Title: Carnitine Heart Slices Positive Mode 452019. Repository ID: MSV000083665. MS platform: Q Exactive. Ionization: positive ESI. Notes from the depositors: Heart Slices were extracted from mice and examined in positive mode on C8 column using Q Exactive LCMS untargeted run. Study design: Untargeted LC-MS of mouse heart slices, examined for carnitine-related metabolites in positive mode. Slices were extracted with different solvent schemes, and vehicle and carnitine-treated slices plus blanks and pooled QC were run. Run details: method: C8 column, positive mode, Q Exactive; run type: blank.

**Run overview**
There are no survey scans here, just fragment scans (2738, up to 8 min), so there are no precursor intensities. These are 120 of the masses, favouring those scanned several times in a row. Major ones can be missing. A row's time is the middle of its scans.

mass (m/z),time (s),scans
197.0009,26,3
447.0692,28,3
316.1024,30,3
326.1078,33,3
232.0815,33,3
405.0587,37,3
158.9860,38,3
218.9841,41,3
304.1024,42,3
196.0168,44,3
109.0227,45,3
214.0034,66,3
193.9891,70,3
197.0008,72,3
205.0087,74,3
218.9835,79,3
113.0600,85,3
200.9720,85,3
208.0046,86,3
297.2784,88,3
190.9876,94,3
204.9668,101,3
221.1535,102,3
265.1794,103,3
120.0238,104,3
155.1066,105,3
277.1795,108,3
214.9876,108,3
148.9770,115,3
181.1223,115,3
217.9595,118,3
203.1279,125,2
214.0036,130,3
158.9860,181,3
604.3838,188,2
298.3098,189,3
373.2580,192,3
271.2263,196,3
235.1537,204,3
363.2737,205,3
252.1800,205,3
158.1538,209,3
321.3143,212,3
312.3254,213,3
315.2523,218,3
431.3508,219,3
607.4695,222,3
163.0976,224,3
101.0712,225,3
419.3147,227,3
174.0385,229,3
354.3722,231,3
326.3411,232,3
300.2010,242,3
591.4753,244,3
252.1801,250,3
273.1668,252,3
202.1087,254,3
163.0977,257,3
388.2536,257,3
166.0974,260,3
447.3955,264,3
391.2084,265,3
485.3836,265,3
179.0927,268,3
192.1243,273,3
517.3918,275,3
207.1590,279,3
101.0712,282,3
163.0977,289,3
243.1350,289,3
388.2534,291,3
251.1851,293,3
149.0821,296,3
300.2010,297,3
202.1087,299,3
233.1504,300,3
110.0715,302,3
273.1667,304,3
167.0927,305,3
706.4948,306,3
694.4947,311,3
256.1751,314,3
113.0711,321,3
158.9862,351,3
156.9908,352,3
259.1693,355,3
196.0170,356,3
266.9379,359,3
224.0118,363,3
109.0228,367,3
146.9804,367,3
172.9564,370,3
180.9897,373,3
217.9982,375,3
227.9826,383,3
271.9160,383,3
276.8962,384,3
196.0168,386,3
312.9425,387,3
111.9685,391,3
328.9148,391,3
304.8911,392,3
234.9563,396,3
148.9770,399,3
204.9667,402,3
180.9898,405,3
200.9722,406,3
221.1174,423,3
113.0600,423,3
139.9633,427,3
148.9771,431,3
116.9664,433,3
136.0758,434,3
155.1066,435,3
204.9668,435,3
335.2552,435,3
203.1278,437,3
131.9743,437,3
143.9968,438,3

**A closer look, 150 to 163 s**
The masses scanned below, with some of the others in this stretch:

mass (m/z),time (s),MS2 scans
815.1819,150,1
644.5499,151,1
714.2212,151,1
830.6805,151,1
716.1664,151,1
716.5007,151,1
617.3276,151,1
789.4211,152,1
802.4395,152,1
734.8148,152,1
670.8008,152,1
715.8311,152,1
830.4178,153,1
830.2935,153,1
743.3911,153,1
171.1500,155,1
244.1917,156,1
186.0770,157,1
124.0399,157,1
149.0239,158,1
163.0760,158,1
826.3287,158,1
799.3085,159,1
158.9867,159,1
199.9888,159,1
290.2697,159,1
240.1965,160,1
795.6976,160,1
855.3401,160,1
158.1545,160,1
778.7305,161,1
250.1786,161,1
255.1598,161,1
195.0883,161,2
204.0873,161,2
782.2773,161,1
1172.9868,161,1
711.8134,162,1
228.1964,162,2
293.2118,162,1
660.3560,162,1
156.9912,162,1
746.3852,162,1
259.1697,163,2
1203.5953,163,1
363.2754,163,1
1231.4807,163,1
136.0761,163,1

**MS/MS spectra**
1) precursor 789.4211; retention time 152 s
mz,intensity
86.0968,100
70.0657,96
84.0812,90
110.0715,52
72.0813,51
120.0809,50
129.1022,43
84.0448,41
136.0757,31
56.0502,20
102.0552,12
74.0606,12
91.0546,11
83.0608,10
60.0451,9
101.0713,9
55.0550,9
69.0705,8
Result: Low-mass fragments fit 136.0757 C8H10NO+, 129.1022 C6H13N2O+, 120.0809 C8H10N+, 110.0715 C5H8N3+, 102.0552 C4H8NO2+, 101.0713 C4H9N2O+, 91.0546 C7H7+, 86.0968 C5H12N+, 84.0812 C5H10N+, 84.0448 C4H6NO+, 83.0608 C4H7N2+, 74.0606 C3H8NO+, 72.0813 C4H10N+, 70.0657 C4H8N+, 69.0705 C5H9+, 60.0451 C2H6NO+, 56.0502 C3H6N+, 55.0550 C4H7+. Possible markers: 136.0757 (tyrosine immonium), 120.0809 (phenylalanine immonium), 110.0715 (histidine immonium).

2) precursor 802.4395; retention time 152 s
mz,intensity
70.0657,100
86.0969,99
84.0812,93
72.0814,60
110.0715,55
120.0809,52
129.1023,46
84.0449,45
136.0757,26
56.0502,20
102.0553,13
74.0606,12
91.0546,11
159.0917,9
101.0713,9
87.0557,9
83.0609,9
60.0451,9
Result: Low-mass fragments fit 159.0917 C10H11N2+, 136.0757 C8H10NO+, 129.1023 C6H13N2O+, 120.0809 C8H10N+, 110.0715 C5H8N3+, 102.0553 C4H8NO2+, 101.0713 C4H9N2O+, 91.0546 C7H7+, 87.0557 C3H7N2O+, 86.0969 C5H12N+, 84.0812 C5H10N+, 84.0449 C4H6NO+, 83.0609 C4H7N2+, 74.0606 C3H8NO+, 72.0814 C4H10N+, 70.0657 C4H8N+, 60.0451 C2H6NO+, 56.0502 C3H6N+. Possible markers: 136.0757 (tyrosine immonium), 120.0809 (phenylalanine immonium), 110.0715 (histidine immonium).

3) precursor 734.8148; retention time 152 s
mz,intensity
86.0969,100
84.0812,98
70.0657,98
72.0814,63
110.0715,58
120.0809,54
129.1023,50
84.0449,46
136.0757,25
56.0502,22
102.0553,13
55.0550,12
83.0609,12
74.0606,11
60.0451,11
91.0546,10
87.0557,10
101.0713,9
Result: Low-mass fragments fit 136.0757 C8H10NO+, 129.1023 C6H13N2O+, 120.0809 C8H10N+, 110.0715 C5H8N3+, 102.0553 C4H8NO2+, 101.0713 C4H9N2O+, 91.0546 C7H7+, 87.0557 C3H7N2O+, 86.0969 C5H12N+, 84.0812 C5H10N+, 84.0449 C4H6NO+, 83.0609 C4H7N2+, 74.0606 C3H8NO+, 72.0814 C4H10N+, 70.0657 C4H8N+, 60.0451 C2H6NO+, 56.0502 C3H6N+. Possible markers: 136.0757 (tyrosine immonium), 120.0809 (phenylalanine immonium), 110.0715 (histidine immonium).

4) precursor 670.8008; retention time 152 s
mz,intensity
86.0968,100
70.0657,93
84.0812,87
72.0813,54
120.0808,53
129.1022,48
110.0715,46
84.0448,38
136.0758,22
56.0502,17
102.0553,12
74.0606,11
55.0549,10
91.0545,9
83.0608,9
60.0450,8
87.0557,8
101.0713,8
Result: Low-mass fragments fit 136.0758 C8H10NO+, 129.1022 C6H13N2O+, 120.0808 C8H10N+, 110.0715 C5H8N3+, 102.0553 C4H8NO2+, 101.0713 C4H9N2O+, 91.0545 C7H7+, 87.0557 C3H7N2O+, 86.0968 C5H12N+, 84.0812 C5H10N+, 84.0448 C4H6NO+, 83.0608 C4H7N2+, 74.0606 C3H8NO+, 72.0813 C4H10N+, 70.0657 C4H8N+, 60.0450 C2H6NO+, 56.0502 C3H6N+, 55.0549 C4H7+. Possible markers: 136.0758 (tyrosine immonium), 120.0808 (phenylalanine immonium), 110.0715 (histidine immonium).

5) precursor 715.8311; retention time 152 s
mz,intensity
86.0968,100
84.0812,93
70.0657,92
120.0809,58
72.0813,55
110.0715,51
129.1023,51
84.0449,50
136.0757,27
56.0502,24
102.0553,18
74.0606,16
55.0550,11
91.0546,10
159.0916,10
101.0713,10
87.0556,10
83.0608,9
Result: Low-mass fragments fit 159.0916 C10H11N2+, 136.0757 C8H10NO+, 129.1023 C6H13N2O+, 120.0809 C8H10N+, 110.0715 C5H8N3+, 102.0553 C4H8NO2+, 101.0713 C4H9N2O+, 91.0546 C7H7+, 87.0556 C3H7N2O+, 86.0968 C5H12N+, 84.0812 C5H10N+, 84.0449 C4H6NO+, 83.0608 C4H7N2+, 74.0606 C3H8NO+, 72.0813 C4H10N+, 70.0657 C4H8N+, 56.0502 C3H6N+, 55.0550 C4H7+. Possible markers: 136.0757 (tyrosine immonium), 120.0809 (phenylalanine immonium), 110.0715 (histidine immonium).

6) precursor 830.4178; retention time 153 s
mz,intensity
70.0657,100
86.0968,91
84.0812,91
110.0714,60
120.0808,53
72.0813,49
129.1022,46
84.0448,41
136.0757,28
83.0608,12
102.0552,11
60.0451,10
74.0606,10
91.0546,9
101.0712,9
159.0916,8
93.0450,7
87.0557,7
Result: Low-mass fragments fit 159.0916 C10H11N2+, 136.0757 C8H10NO+, 129.1022 C6H13N2O+, 120.0808 C8H10N+, 110.0714 C5H8N3+, 102.0552 C4H8NO2+, 101.0712 C4H9N2O+, 93.0450 C5H5N2+, 91.0546 C7H7+, 87.0557 C3H7N2O+, 86.0968 C5H12N+, 84.0812 C5H10N+, 84.0448 C4H6NO+, 83.0608 C4H7N2+, 74.0606 C3H8NO+, 72.0813 C4H10N+, 70.0657 C4H8N+, 60.0451 C2H6NO+. Possible markers: 136.0757 (tyrosine immonium), 120.0808 (phenylalanine immonium), 110.0714 (histidine immonium).

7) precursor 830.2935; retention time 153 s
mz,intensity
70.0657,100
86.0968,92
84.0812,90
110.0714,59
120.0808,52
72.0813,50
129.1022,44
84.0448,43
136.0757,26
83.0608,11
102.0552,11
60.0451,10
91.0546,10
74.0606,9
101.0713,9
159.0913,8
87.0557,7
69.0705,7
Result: Low-mass fragments fit 159.0913 C10H11N2+, 136.0757 C8H10NO+, 129.1022 C6H13N2O+, 120.0808 C8H10N+, 110.0714 C5H8N3+, 102.0552 C4H8NO2+, 101.0713 C4H9N2O+, 91.0546 C7H7+, 87.0557 C3H7N2O+, 86.0968 C5H12N+, 84.0812 C5H10N+, 84.0448 C4H6NO+, 83.0608 C4H7N2+, 74.0606 C3H8NO+, 72.0813 C4H10N+, 70.0657 C4H8N+, 69.0705 C5H9+, 60.0451 C2H6NO+. Possible markers: 136.0757 (tyrosine immonium), 120.0808 (phenylalanine immonium), 110.0714 (histidine immonium).

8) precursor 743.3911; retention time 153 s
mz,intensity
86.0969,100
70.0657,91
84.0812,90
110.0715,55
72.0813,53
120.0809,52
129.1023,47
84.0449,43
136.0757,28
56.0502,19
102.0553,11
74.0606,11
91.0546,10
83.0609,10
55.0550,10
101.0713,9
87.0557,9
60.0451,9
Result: Low-mass fragments fit 136.0757 C8H10NO+, 129.1023 C6H13N2O+, 120.0809 C8H10N+, 110.0715 C5H8N3+, 102.0553 C4H8NO2+, 101.0713 C4H9N2O+, 91.0546 C7H7+, 87.0557 C3H7N2O+, 86.0969 C5H12N+, 84.0812 C5H10N+, 84.0449 C4H6NO+, 83.0609 C4H7N2+, 74.0606 C3H8NO+, 72.0813 C4H10N+, 70.0657 C4H8N+, 60.0451 C2H6NO+, 56.0502 C3H6N+, 55.0550 C4H7+. Possible markers: 136.0757 (tyrosine immonium), 120.0809 (phenylalanine immonium), 110.0715 (histidine immonium). Candidate ion formulas, none certain: C31H59N4O16+ 0.11.

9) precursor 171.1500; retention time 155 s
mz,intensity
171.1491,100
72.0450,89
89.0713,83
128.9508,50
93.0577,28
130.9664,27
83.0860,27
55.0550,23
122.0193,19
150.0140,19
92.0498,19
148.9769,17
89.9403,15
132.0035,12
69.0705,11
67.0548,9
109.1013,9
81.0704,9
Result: Low-mass fragments fit 109.1013 C8H13+, 89.0713 C3H9N2O+, 83.0860 C6H11+, 81.0704 C6H9+, 72.0450 C3H6NO+, 69.0705 C5H9+, 67.0548 C5H7+, 55.0550 C4H7+.

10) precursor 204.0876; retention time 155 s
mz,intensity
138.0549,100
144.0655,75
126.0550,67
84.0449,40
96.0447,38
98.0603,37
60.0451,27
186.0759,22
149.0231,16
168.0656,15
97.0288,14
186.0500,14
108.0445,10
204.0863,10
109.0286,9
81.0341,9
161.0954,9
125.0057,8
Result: Likely N-acetylglucosamine, CC(=O)NC1C(O)OC(CO)C(O)C1O or a close isomer (C8H15NO6, [M+H-H2O]+). Confidence 0.74. Class: Organooxygen compounds.
Structure candidates for C8H15NO6 [M+H-H2O]+, most likely first: N-acetylglucosamine, CC(=O)NC1C(O)OC(CO)C(O)C1O: 0.43; N-Acetyl-D-Mannosamine, CC(=O)NC(C=O)C(O)C(O)C(O)CO: 0.05; something else: 0.52
Peak formulas, by exact mass: m/z 60.0451 C2H6NO+ loss of C6H8O4; m/z 81.0341 C5H5O+ loss of C3H9NO4; m/z 84.0449 C4H6NO+ loss of C4H8O4; m/z 96.0447 C5H6NO+ loss of C3H8O4; m/z 97.0288 C5H5O2+ loss of C3H9NO3; m/z 98.0603 C5H8NO+ loss of C3H6O4; m/z 108.0445 C6H6NO+; m/z 109.0286 C6H5O2+; m/z 126.0550 C6H8NO2+ loss of C2H6O3; m/z 138.0549 C7H8NO2+; m/z 144.0655 C6H10NO3+ loss of C2H4O2; m/z 168.0656 C8H10NO3+ loss of 2 H2O; m/z 186.0759 C8H12NO4+ loss of H2O; m/z 204.0863 precursor

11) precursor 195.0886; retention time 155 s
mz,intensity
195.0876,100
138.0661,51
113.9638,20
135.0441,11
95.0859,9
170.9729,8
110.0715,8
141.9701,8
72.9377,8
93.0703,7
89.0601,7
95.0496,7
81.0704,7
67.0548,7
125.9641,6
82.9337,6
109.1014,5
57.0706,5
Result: Low-mass fragments fit 138.0661 C6H8N3O+, 110.0715 C5H8N3+, 93.0703 C7H9+, 89.0601 C4H9O2+, 67.0548 C5H7+, 57.0706 C4H9+. Possible markers: 110.0715 (histidine immonium).

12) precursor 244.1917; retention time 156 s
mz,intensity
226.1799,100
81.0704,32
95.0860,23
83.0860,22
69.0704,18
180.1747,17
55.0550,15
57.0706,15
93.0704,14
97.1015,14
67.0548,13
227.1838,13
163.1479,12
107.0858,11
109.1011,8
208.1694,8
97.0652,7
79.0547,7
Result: C13H26NO3+; most likely C13H25NO3 as [M+H]+. No structure assigned. Confidence 0.95. Class: Fatty Acyls.
Structure candidates for C13H25NO3 [M+H]+, most likely first: 13-amino-13-oxotridecanoic acid, NC(=O)CCCCCCCCCCCC(=O)O (in silico): 0.21; something else: 0.79
Peak formulas, by exact mass: m/z 55.0550 C4H7+ loss of C9H19NO3; m/z 57.0706 C4H9+ loss of C9H17NO3; m/z 67.0548 C5H7+ loss of C8H19NO3; m/z 69.0704 C5H9+ loss of C8H17NO3; m/z 79.0547 C6H7+; m/z 81.0704 C6H9+ loss of C7H17NO3; m/z 83.0860 C6H11+ loss of C7H15NO3; m/z 93.0704 C7H9+; m/z 95.0860 C7H11+ loss of C6H15NO3; m/z 97.0652 C6H9O+ loss of C7H17NO2; m/z 97.1015 C7H13+ loss of C6H13NO3; m/z 107.0858 C8H11+; m/z 109.1011 C8H13+ loss of C5H13NO3; m/z 163.1479 C12H19+; m/z 180.1747 C12H22N+ loss of CH2O2 + H2O; m/z 208.1694 C13H22NO+ loss of 2 H2O; m/z 226.1799 C13H24NO2+ loss of H2O

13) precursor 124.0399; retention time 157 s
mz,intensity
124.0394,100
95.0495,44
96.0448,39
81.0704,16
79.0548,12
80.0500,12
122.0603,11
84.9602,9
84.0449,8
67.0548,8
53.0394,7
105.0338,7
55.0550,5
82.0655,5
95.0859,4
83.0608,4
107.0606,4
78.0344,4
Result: Composition C6H6NO2+; not identified further.

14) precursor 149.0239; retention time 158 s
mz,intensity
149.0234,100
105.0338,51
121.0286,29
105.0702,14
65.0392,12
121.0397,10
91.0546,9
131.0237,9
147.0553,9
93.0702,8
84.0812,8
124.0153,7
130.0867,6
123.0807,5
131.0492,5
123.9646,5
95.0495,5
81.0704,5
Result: Neutral losses: CO to 121.0286, CO2 to 105.0338.

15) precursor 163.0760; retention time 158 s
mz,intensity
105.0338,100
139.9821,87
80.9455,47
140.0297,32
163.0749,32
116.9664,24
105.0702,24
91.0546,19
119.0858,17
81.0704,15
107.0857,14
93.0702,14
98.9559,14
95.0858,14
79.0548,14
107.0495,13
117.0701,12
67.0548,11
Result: Neutral losses: CO2 to 119.0858, CH2O2 to 117.0701. Low-mass fragments fit 119.0858 C9H11+, 117.0701 C9H9+, 107.0857 C8H11+, 107.0495 C7H7O+, 105.0702 C8H9+, 93.0702 C7H9+, 91.0546 C7H7+, 81.0704 C6H9+, 79.0548 C6H7+, 67.0548 C5H7+. Possible markers: 91.0546 (benzyl or tropylium).

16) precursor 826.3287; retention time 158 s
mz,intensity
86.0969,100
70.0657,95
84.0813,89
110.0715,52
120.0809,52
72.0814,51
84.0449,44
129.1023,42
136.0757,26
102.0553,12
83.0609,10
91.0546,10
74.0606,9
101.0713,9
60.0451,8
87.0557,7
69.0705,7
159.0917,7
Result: Low-mass fragments fit 159.0917 C10H11N2+, 136.0757 C8H10NO+, 129.1023 C6H13N2O+, 120.0809 C8H10N+, 110.0715 C5H8N3+, 102.0553 C4H8NO2+, 101.0713 C4H9N2O+, 91.0546 C7H7+, 87.0557 C3H7N2O+, 86.0969 C5H12N+, 84.0813 C5H10N+, 84.0449 C4H6NO+, 83.0609 C4H7N2+, 74.0606 C3H8NO+, 72.0814 C4H10N+, 70.0657 C4H8N+, 69.0705 C5H9+, 60.0451 C2H6NO+. Possible markers: 136.0757 (tyrosine immonium), 120.0809 (phenylalanine immonium), 110.0715 (histidine immonium).

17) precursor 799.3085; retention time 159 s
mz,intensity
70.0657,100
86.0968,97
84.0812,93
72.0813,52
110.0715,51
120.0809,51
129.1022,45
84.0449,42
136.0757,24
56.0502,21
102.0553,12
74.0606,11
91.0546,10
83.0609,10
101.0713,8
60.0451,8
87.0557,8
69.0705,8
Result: Low-mass fragments fit 136.0757 C8H10NO+, 129.1022 C6H13N2O+, 120.0809 C8H10N+, 110.0715 C5H8N3+, 102.0553 C4H8NO2+, 101.0713 C4H9N2O+, 91.0546 C7H7+, 87.0557 C3H7N2O+, 86.0968 C5H12N+, 84.0812 C5H10N+, 84.0449 C4H6NO+, 83.0609 C4H7N2+, 74.0606 C3H8NO+, 72.0813 C4H10N+, 70.0657 C4H8N+, 69.0705 C5H9+, 60.0451 C2H6NO+, 56.0502 C3H6N+. Possible markers: 136.0757 (tyrosine immonium), 120.0809 (phenylalanine immonium), 110.0715 (histidine immonium).

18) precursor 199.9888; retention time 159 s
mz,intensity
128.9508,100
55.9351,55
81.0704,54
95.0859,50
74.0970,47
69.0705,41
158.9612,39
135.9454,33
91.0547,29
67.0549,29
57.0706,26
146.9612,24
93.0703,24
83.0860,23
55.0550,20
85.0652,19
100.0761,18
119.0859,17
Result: Likely iron adduct ion: FeC5H8N2O3+. Confidence 0.97.

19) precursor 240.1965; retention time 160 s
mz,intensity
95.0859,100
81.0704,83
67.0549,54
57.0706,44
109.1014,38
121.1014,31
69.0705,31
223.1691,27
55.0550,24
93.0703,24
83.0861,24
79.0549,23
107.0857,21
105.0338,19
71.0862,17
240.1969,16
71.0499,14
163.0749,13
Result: C14H26NO2+; most likely C14H22O2 as [M+NH4]+. No structure assigned. Confidence 0.94.
Peak formulas, by exact mass: m/z 55.0550 C4H7+ loss of C10H19NO2; m/z 57.0706 C4H9+ loss of C10H17NO2; m/z 67.0549 C5H7+ loss of C9H19NO2; m/z 69.0705 C5H9+ loss of C9H17NO2; m/z 71.0499 C4H7O+ loss of C10H19NO; m/z 71.0862 C5H11+ loss of C9H15NO2; m/z 79.0549 C6H7+ loss of C8H19NO2; m/z 81.0704 C6H9+ loss of C8H17NO2; m/z 83.0861 C6H11+ loss of C8H15NO2; m/z 93.0703 C7H9+ loss of C7H17NO2; m/z 95.0859 C7H11+ loss of C7H15NO2; m/z 105.0338 C7H5O+; m/z 107.0857 C8H11+ loss of C6H15NO2; m/z 109.1014 C8H13+ loss of C6H13NO2; m/z 121.1014 C9H13+ loss of C5H13NO2; m/z 223.1691 C14H23O2+ loss of NH3; m/z 240.1969 precursor

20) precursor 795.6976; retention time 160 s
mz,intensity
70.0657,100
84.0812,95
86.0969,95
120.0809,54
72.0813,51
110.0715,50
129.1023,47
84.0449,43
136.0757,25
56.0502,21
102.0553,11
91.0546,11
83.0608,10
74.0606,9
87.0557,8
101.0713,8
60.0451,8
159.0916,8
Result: Low-mass fragments fit 159.0916 C10H11N2+, 136.0757 C8H10NO+, 129.1023 C6H13N2O+, 120.0809 C8H10N+, 110.0715 C5H8N3+, 102.0553 C4H8NO2+, 101.0713 C4H9N2O+, 91.0546 C7H7+, 87.0557 C3H7N2O+, 86.0969 C5H12N+, 84.0812 C5H10N+, 84.0449 C4H6NO+, 83.0608 C4H7N2+, 74.0606 C3H8NO+, 72.0813 C4H10N+, 70.0657 C4H8N+, 60.0451 C2H6NO+, 56.0502 C3H6N+. Possible markers: 136.0757 (tyrosine immonium), 120.0809 (phenylalanine immonium), 110.0715 (histidine immonium).

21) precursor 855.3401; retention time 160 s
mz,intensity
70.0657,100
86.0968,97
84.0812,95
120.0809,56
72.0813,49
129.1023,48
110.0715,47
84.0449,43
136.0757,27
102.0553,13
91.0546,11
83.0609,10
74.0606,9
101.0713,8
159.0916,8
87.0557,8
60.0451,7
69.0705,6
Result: Low-mass fragments fit 159.0916 C10H11N2+, 136.0757 C8H10NO+, 129.1023 C6H13N2O+, 120.0809 C8H10N+, 110.0715 C5H8N3+, 102.0553 C4H8NO2+, 101.0713 C4H9N2O+, 91.0546 C7H7+, 87.0557 C3H7N2O+, 86.0968 C5H12N+, 84.0812 C5H10N+, 84.0449 C4H6NO+, 83.0609 C4H7N2+, 74.0606 C3H8NO+, 72.0813 C4H10N+, 70.0657 C4H8N+, 69.0705 C5H9+, 60.0451 C2H6NO+. Possible markers: 136.0757 (tyrosine immonium), 120.0809 (phenylalanine immonium), 110.0715 (histidine immonium).

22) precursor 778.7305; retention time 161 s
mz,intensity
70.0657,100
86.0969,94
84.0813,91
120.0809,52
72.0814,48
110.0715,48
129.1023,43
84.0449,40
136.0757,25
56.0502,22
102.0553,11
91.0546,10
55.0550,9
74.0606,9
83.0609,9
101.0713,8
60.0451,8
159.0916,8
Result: Low-mass fragments fit 159.0916 C10H11N2+, 136.0757 C8H10NO+, 129.1023 C6H13N2O+, 120.0809 C8H10N+, 110.0715 C5H8N3+, 102.0553 C4H8NO2+, 101.0713 C4H9N2O+, 91.0546 C7H7+, 86.0969 C5H12N+, 84.0813 C5H10N+, 84.0449 C4H6NO+, 83.0609 C4H7N2+, 74.0606 C3H8NO+, 72.0814 C4H10N+, 70.0657 C4H8N+, 60.0451 C2H6NO+, 56.0502 C3H6N+. Possible markers: 136.0757 (tyrosine immonium), 120.0809 (phenylalanine immonium), 110.0715 (histidine immonium).

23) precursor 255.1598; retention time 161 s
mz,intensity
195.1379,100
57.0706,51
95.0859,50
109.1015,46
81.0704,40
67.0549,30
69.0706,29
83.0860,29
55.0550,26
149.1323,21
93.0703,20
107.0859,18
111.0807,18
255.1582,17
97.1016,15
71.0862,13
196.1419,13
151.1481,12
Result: Best ion formula, uncertain: C14H23O4+. This scan alone may not settle the call. Confidence 0.63.
Peak formulas, by exact mass: m/z 55.0550 C4H7+; m/z 57.0706 C4H9+ loss of C10H14O4; m/z 67.0549 C5H7+ loss of C9H16O4; m/z 69.0706 C5H9+ loss of C9H14O4; m/z 71.0862 C5H11+ loss of C9H12O4; m/z 81.0704 C6H9+ loss of C8H14O4; m/z 83.0860 C6H11+ loss of C8H12O4; m/z 93.0703 C7H9+ loss of C7H14O4; m/z 95.0859 C7H11+ loss of C7H12O4; m/z 97.1016 C7H13+ loss of C7H10O4; m/z 107.0859 C8H11+ loss of C6H12O4; m/z 109.1015 C8H13+ loss of C6H10O4; m/z 111.0807 C7H11O+ loss of C7H12O3; m/z 149.1323 C11H17+ loss of C3H6O4; m/z 151.1481 C11H19+ loss of C3H4O4; m/z 195.1379 C12H19O2+ loss of C2H4O2; m/z 255.1582 precursor

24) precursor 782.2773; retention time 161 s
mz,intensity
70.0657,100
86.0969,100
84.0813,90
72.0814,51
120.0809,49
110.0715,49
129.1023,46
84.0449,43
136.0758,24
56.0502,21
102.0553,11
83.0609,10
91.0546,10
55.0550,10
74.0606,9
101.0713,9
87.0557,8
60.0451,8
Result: Low-mass fragments fit 136.0758 C8H10NO+, 129.1023 C6H13N2O+, 120.0809 C8H10N+, 110.0715 C5H8N3+, 102.0553 C4H8NO2+, 101.0713 C4H9N2O+, 91.0546 C7H7+, 87.0557 C3H7N2O+, 86.0969 C5H12N+, 84.0813 C5H10N+, 84.0449 C4H6NO+, 83.0609 C4H7N2+, 74.0606 C3H8NO+, 72.0814 C4H10N+, 70.0657 C4H8N+, 60.0451 C2H6NO+, 56.0502 C3H6N+, 55.0550 C4H7+. Possible markers: 136.0758 (tyrosine immonium), 120.0809 (phenylalanine immonium), 110.0715 (histidine immonium).

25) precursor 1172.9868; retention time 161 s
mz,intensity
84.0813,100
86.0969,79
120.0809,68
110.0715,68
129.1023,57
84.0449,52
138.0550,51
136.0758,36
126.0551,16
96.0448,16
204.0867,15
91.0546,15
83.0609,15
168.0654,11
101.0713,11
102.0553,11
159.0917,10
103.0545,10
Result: Low-mass fragments fit 159.0917 C10H11N2+, 138.0550 C7H8NO2+, 136.0758 C8H10NO+, 129.1023 C6H13N2O+, 126.0551 C6H8NO2+, 120.0809 C8H10N+, 110.0715 C5H8N3+, 103.0545 C8H7+, 102.0553 C4H8NO2+, 101.0713 C4H9N2O+, 96.0448 C5H6NO+, 91.0546 C7H7+, 86.0969 C5H12N+, 84.0813 C5H10N+, 84.0449 C4H6NO+, 83.0609 C4H7N2+. Possible markers: 136.0758 (tyrosine immonium), 120.0809 (phenylalanine immonium), 110.0715 (histidine immonium).

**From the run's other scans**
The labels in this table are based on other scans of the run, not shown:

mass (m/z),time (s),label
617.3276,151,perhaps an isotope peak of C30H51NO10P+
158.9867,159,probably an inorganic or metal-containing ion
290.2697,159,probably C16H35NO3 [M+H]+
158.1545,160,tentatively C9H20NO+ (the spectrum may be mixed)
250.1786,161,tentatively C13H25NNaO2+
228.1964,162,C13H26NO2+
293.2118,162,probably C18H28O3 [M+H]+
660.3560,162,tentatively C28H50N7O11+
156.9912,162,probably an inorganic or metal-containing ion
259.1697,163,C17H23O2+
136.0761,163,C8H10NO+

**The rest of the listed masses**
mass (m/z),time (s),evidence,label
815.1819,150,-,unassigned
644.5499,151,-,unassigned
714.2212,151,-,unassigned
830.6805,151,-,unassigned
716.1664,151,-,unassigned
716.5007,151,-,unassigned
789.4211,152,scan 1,unassigned
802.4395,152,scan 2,unassigned
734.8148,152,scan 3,unassigned
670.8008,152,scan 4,unassigned
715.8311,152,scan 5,unassigned
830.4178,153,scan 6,unassigned
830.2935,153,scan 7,unassigned
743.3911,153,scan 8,unassigned
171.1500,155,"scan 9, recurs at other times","unassigned (perhaps background, or a peak's tail)"
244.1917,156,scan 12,probably C13H25NO3 [M+H]+
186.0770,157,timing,probably [M+H-2H2O]+ of the molecule that gives 204.0873 (likely N-acetylglucosamine or an isomer)
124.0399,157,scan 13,probably C6H6NO2+
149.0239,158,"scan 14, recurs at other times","unassigned (perhaps background, or a peak's tail)"
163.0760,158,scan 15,unassigned
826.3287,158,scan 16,unassigned
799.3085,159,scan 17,unassigned
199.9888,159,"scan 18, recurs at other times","probably an iron adduct ion (perhaps background, or a peak's tail)"
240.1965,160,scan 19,probably C14H22O2 [M+NH4]+
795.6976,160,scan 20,unassigned
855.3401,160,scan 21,unassigned
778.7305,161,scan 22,unassigned
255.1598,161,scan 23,tentatively C14H23O4+
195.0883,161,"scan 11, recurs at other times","unassigned (perhaps background, or a peak's tail)"
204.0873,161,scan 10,"likely N-acetylglucosamine or an isomer, C8H15NO6 [M+H-H2O]+"
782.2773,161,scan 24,unassigned
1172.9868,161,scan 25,unassigned
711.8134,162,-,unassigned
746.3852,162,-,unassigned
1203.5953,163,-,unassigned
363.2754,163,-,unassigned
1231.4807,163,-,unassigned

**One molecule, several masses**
- At 161 s, 2 masses probably come from one molecule, likely N-acetylglucosamine or an isomer (C8H15NO6): 204.0873 [M+H-H2O]+ and 186.0770 [M+H-2H2O]+.